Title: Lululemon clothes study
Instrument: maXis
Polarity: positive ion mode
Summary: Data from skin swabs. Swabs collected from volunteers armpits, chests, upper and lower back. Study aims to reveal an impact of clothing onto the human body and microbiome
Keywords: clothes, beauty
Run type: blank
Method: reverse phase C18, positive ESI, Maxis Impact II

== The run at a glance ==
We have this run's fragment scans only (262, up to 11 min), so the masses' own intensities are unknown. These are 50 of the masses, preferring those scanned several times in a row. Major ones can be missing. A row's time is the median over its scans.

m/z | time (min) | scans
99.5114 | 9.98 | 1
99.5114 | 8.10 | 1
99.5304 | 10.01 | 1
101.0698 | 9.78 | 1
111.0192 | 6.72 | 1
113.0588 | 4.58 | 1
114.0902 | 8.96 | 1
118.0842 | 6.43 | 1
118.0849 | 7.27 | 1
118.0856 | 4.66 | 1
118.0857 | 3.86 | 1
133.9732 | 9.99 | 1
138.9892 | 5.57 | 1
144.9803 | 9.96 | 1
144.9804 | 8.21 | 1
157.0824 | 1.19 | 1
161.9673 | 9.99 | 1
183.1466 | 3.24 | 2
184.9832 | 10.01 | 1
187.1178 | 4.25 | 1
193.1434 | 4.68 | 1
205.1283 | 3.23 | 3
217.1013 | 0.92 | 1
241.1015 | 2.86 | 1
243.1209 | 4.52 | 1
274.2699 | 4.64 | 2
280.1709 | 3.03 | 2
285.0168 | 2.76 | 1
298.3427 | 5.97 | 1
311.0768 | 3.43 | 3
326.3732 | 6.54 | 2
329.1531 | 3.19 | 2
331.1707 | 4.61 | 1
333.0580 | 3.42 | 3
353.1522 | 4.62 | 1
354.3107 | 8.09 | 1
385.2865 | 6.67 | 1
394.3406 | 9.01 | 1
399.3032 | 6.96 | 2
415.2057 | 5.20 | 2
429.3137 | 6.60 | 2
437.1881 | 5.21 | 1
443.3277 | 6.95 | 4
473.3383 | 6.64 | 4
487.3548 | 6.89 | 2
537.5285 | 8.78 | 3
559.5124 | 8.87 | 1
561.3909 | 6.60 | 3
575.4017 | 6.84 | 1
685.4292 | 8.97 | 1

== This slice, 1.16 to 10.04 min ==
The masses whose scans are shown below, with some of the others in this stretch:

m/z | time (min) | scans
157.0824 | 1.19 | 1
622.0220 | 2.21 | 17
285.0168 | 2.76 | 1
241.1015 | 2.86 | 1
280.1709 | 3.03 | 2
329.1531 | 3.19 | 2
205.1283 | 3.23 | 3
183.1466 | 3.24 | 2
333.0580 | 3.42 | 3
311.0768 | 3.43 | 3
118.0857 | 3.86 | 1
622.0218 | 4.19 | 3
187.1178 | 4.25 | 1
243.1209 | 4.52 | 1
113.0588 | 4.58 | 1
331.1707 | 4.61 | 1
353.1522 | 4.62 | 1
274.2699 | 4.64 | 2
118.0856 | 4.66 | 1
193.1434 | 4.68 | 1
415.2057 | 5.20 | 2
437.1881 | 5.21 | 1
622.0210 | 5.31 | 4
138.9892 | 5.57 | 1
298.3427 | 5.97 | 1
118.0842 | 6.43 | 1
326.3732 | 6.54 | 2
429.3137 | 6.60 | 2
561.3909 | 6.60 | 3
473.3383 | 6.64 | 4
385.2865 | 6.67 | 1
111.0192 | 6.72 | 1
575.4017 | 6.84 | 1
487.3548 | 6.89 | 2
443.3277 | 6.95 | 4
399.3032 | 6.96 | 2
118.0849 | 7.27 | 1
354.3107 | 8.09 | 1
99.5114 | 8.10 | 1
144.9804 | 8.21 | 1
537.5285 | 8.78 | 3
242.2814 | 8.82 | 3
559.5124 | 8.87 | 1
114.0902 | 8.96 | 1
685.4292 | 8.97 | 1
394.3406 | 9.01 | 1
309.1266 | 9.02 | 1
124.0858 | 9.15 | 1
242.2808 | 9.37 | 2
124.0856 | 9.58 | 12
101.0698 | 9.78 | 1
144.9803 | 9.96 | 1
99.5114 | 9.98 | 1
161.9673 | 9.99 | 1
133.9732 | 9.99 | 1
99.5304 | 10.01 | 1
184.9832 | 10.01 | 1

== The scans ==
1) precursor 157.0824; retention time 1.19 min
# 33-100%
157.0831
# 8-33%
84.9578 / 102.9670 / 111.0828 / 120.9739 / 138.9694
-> Tentative composition C6H14NaO3+. This ion alone may not settle the call.

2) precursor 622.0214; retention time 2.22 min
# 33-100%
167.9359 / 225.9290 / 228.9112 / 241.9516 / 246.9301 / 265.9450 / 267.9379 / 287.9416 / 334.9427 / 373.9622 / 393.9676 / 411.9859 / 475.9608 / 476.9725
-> Mass differences fit C6H10O4 to 475.9608.

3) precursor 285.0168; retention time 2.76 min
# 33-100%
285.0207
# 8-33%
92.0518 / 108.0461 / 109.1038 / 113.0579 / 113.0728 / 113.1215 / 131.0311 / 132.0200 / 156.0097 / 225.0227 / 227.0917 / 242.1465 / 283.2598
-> The ion is C10H10ClN4O2S+. This scan alone may not settle the call.

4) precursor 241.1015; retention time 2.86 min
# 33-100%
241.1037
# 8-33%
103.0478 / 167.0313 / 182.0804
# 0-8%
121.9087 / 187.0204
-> The ion is C10H18NaO5+. This ion alone may not settle the call.

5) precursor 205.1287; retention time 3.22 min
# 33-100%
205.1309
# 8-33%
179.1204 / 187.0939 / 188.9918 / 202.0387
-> Tentative composition C10H18N2NaO+. This scan alone may not settle the call.

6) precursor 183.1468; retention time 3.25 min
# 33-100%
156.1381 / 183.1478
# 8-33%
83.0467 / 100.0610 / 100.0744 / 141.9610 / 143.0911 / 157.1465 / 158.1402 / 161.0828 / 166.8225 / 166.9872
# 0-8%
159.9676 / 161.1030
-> C10H19N2O+; most likely C10H18N2O as [M+H]+. No structure assigned. This scan alone may not settle the call. (p = 0.88).
Fragment ions:
  100.0744 = C5H10NO+ loss of C5H9N
  156.1381 = C9H18NO+ loss of HCN
  183.1478 = C10H19N2O+ (precursor)

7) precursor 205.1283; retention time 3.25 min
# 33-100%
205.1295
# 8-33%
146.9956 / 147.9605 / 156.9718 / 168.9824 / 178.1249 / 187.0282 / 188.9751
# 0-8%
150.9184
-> Comes out with scan 6, and the two masses fit one molecule, C10H18N2O, as [M+H]+ there and [M+Na]+ here. That would make the ion C10H18N2NaO+.

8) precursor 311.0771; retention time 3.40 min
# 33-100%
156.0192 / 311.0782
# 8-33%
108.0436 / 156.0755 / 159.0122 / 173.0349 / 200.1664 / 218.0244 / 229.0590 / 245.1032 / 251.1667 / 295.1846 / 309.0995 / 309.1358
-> Tentatively Sulfadimethoxine, COc1cc(NS(=O)(=O)c2ccc(N)cc2)nc(OC)n1 (C12H14N4O4S, [M+H]+). (p = 0.53). Class: Benzene and substituted derivatives. This scan alone may not settle the call.
Ranked candidates for C12H14N4O4S [M+H]+:
  Sulfadimethoxine, COc1cc(NS(=O)(=O)c2ccc(N)cc2)nc(OC)n1: 0.53
  sulphamoprine, COc1cc(OC)nc(NS(=O)(=O)c2ccc(N)cc2)n1: 0.15
  Sulfadoxine, COc1ncnc(NS(=O)(=O)c2ccc(N)cc2)c1OC: 0.09
  none of these: 0.23
Fragment ions:
  108.0436 = C6H6NO+
  156.0755 = C6H10N3O2+
  159.0122 = C6H7O3S+
  218.0244 = C6H8N3O4S+ loss of C6H7N
  229.0590 = C12H9N2O3+
  245.1032 = C12H13N4O2+ loss of H2O2S
  311.0782 = C12H15N4O4S+ (precursor)

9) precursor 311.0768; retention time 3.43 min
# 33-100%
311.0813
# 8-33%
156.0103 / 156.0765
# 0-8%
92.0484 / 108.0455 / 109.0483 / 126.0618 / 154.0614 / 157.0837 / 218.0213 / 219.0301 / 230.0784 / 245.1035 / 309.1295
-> Tentatively Sulfadimethoxine, COc1cc(NS(=O)(=O)c2ccc(N)cc2)nc(OC)n1 (C12H14N4O4S, [M+H]+). (p = 0.54). Class: Benzene and substituted derivatives. This scan alone may not settle the call.
Ranked candidates for C12H14N4O4S [M+H]+:
  Sulfadimethoxine, COc1cc(NS(=O)(=O)c2ccc(N)cc2)nc(OC)n1: 0.54
  sulphamoprine, COc1cc(OC)nc(NS(=O)(=O)c2ccc(N)cc2)n1: 0.15
  Sulfadoxine, COc1ncnc(NS(=O)(=O)c2ccc(N)cc2)c1OC: 0.11
  none of these: 0.20
Fragment ions:
  92.0484 = C6H6N+
  108.0455 = C6H6NO+
  154.0614 = C6H8N3O2+
  156.0103 = C6H6NO2S+
  156.0765 = C6H10N3O2+
  245.1035 = C12H13N4O2+ loss of H2O2S
  311.0813 = C12H15N4O4S+ (precursor)

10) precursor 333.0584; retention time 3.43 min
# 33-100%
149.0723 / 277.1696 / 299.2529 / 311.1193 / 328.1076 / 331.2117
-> Comes out with scan 8, and together they fit one molecule, C12H14N4O4S, as [M+H]+ there and [M+Na]+ here. So this ion is probably C12H14N4NaO4S+.

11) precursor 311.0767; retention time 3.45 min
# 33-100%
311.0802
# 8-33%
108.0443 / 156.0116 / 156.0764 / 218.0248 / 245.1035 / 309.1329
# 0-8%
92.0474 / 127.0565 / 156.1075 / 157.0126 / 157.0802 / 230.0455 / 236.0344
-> Tentatively Sulfadimethoxine, COc1cc(NS(=O)(=O)c2ccc(N)cc2)nc(OC)n1 (C12H14N4O4S, [M+H]+). This scan alone may not settle the call. (p = 0.51).
Ranked candidates for C12H14N4O4S [M+H]+:
  Sulfadimethoxine, COc1cc(NS(=O)(=O)c2ccc(N)cc2)nc(OC)n1: 0.51
  Sulfadoxine, COc1ncnc(NS(=O)(=O)c2ccc(N)cc2)c1OC: 0.13
  sulphamoprine, COc1cc(OC)nc(NS(=O)(=O)c2ccc(N)cc2)n1: 0.10
  none of these: 0.26
Fragment ions:
  108.0443 = C6H6NO+
  127.0565 = C7H11S+
  156.0116 = C6H6NO2S+
  156.0764 = C6H10N3O2+
  245.1035 = C12H13N4O2+ loss of H2O2S
  311.0802 = C12H15N4O4S+ (precursor)

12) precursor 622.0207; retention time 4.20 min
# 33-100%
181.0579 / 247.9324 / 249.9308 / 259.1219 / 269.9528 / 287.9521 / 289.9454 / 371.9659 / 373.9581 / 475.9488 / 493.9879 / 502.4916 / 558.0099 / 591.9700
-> Mass differences fit CH2O2 + H2O to 558.0099.

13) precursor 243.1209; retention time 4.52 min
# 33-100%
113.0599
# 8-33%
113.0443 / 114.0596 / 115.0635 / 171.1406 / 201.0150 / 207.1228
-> Tentative composition C12H19O5+. This ion alone may not settle the call.

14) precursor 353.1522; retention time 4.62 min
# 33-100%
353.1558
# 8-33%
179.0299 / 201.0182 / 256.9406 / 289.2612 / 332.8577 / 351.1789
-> Tentative composition C16H26NaO7+. This ion alone may not settle the call.

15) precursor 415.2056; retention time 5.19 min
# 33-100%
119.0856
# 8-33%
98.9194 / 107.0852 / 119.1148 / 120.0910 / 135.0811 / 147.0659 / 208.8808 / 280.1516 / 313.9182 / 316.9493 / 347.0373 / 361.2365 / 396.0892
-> Tentative composition C22H32NaO6+.

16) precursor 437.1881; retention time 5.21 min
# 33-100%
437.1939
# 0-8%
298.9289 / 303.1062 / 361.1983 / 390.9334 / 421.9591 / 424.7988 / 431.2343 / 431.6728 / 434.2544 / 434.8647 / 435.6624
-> Tentative composition C24H30NaO6+. This ion alone may not settle the call.

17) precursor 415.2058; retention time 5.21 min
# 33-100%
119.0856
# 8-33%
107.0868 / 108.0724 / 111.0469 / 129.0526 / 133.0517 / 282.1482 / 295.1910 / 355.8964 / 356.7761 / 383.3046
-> Tentative composition C24H31O6+. This scan alone may not settle the call.

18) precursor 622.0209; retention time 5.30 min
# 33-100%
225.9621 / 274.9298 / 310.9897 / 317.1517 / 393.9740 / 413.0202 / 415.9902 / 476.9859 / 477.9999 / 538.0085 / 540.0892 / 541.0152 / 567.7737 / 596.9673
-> Unknown.

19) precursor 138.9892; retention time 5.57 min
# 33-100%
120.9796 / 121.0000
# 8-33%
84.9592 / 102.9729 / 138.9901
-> Reads as inorganic or metal-containing ion. This scan alone may not settle the call. (p = 0.73)

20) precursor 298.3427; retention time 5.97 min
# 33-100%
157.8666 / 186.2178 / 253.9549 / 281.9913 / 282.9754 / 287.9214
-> Tentative composition C20H44N+. This scan alone may not settle the call.

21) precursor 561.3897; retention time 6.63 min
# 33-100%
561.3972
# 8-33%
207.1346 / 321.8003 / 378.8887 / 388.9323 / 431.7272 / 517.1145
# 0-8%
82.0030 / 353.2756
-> Tentative composition C28H58NaO9+. This ion alone may not settle the call.

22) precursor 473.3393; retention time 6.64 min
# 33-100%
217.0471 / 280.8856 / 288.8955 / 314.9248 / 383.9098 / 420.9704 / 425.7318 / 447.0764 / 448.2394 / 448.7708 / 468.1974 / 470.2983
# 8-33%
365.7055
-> Tentative composition C24H50NaO7+. This ion alone may not settle the call.

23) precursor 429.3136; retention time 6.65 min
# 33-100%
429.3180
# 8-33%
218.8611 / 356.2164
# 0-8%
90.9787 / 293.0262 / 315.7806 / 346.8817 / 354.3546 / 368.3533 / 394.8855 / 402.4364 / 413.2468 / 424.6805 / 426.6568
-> Tentative composition C22H46NaO6+. This ion alone may not settle the call.

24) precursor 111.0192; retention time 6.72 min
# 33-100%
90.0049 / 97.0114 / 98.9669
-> Tentative composition C2H8O3P+. This scan alone may not settle the call. Much of the strong signal is not assigned to this ion.

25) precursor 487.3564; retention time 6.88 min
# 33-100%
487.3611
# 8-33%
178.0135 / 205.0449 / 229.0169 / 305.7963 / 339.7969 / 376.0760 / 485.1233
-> Tentative composition C25H52NaO7+. This ion alone may not settle the call. Much of the strong signal is not assigned to this ion.

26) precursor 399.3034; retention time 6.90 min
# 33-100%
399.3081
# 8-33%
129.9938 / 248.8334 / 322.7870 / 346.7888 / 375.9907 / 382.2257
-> Tentative composition C21H44NaO5+. This ion alone may not settle the call.

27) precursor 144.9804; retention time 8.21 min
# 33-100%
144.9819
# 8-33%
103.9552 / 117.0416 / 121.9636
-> Reads as inorganic or metal-containing ion. This scan alone may not settle the call. (p = 0.76)

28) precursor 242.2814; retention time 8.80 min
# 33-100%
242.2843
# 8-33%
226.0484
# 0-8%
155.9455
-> Tentative composition C16H36N+. This scan alone may not settle the call.

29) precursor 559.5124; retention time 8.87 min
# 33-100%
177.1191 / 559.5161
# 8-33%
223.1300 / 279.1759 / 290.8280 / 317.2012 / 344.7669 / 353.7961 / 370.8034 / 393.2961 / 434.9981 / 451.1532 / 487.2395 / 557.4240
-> Tentative composition C34H68N2NaO2+. This ion alone may not settle the call. Much of the strong signal is not assigned to this ion.

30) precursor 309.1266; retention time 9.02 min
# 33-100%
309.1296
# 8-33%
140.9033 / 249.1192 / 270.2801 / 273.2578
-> Tentative composition C14H22NaO6+. This ion alone may not settle the call.

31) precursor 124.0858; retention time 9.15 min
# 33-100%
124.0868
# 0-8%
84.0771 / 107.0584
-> The ion is C6H10N3+. This scan alone may not settle the call.

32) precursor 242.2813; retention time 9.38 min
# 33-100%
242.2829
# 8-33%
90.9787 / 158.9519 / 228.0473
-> Tentative composition C16H36N+. This scan alone may not settle the call.

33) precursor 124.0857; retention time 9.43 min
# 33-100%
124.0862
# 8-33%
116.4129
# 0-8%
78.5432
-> The ion is C6H10N3+. This scan alone may not settle the call.

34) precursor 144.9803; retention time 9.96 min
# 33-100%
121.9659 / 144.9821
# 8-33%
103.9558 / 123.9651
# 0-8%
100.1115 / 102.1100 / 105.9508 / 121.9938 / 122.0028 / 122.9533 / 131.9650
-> Reads as inorganic or metal-containing ion. (p = 0.80)

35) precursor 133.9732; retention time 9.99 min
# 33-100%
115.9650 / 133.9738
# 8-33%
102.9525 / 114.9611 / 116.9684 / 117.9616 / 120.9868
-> Reads as inorganic or metal-containing ion. This scan alone may not settle the call. (p = 0.74)

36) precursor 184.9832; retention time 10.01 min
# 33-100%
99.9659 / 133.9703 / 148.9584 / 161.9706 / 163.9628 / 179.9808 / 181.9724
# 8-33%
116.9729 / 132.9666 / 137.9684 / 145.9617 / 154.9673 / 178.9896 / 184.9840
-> Reads as inorganic or metal-containing ion. This scan alone may not settle the call. (p = 0.74)

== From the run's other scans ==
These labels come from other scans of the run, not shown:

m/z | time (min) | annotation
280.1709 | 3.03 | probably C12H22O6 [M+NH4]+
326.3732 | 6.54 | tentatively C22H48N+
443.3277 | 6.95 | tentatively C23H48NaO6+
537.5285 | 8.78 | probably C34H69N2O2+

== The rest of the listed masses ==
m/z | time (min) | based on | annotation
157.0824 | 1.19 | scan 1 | tentatively C6H14NaO3+
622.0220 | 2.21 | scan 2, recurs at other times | unlabelled (perhaps background, or a peak's tail)
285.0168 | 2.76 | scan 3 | probably C10H10ClN4O2S+
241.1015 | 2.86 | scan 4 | probably C10H18NaO5+
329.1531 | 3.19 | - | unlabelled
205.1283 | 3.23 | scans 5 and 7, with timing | probably [M+Na]+ of the molecule that gives 183.1466 (C10H18N2O)
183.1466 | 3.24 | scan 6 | probably C10H18N2O [M+H]+
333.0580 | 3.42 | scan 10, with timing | probably [M+Na]+ of the molecule that gives 311.0768 (tentatively Sulfadimethoxine), often an added standard
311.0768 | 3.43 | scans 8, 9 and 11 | tentatively Sulfadimethoxine, C12H14N4O4S [M+H]+, often an added standard
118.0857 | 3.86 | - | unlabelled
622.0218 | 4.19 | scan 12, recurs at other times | unlabelled (perhaps background, or a peak's tail)
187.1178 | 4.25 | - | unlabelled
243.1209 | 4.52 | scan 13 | tentatively C12H19O5+
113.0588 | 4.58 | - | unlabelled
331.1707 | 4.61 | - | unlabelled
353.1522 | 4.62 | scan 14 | tentatively C16H26NaO7+
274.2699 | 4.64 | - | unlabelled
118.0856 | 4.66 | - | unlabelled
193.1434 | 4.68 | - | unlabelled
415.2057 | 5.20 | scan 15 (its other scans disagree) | tentatively C22H32NaO6+
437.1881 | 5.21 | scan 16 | tentatively C24H30NaO6+
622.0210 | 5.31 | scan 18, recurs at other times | unlabelled (perhaps background, or a peak's tail)
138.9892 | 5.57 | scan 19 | probably an inorganic or metal-containing ion
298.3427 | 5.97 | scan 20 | tentatively C20H44N+
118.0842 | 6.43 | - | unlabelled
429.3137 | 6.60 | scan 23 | tentatively C22H46NaO6+
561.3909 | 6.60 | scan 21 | tentatively C28H58NaO9+
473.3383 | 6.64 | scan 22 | tentatively C24H50NaO7+
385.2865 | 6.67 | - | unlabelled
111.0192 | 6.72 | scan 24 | tentatively C2H8O3P+ (the spectrum may be mixed)
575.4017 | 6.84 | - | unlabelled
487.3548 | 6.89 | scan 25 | tentatively C25H52NaO7+ (the spectrum may be mixed)
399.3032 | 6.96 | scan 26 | tentatively C21H44NaO5+
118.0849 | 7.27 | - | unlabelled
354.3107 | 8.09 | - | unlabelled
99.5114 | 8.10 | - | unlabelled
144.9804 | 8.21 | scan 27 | probably an inorganic or metal-containing ion
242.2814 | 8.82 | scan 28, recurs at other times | tentatively C16H36N+ (perhaps background, or a peak's tail)
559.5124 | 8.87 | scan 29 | tentatively C34H68N2NaO2+ (the spectrum may be mixed)
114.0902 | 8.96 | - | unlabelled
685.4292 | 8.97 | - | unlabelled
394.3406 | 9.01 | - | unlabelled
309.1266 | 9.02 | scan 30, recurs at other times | tentatively C14H22NaO6+ (perhaps background, or a peak's tail)
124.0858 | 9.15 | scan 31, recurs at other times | probably C6H10N3+ (perhaps background, or a peak's tail)
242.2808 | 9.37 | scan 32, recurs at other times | tentatively C16H36N+ (perhaps background, or a peak's tail)
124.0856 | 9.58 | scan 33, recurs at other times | probably C6H10N3+ (perhaps background, or a peak's tail)
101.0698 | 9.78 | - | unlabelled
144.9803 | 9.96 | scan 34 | probably an inorganic or metal-containing ion
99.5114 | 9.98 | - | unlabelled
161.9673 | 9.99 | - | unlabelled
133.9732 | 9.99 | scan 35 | probably an inorganic or metal-containing ion
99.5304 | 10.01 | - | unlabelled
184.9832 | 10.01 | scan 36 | probably an inorganic or metal-containing ion

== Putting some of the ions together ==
- At 3.24 min, 2 masses probably come from one molecule, C10H18N2O: 183.1466 [M+H]+ and 205.1283 [M+Na]+.
- At 3.43 min, 2 masses probably come from one molecule, tentatively Sulfadimethoxine (C12H14N4O4S), often an added standard: 311.0768 [M+H]+ and 333.0580 [M+Na]+.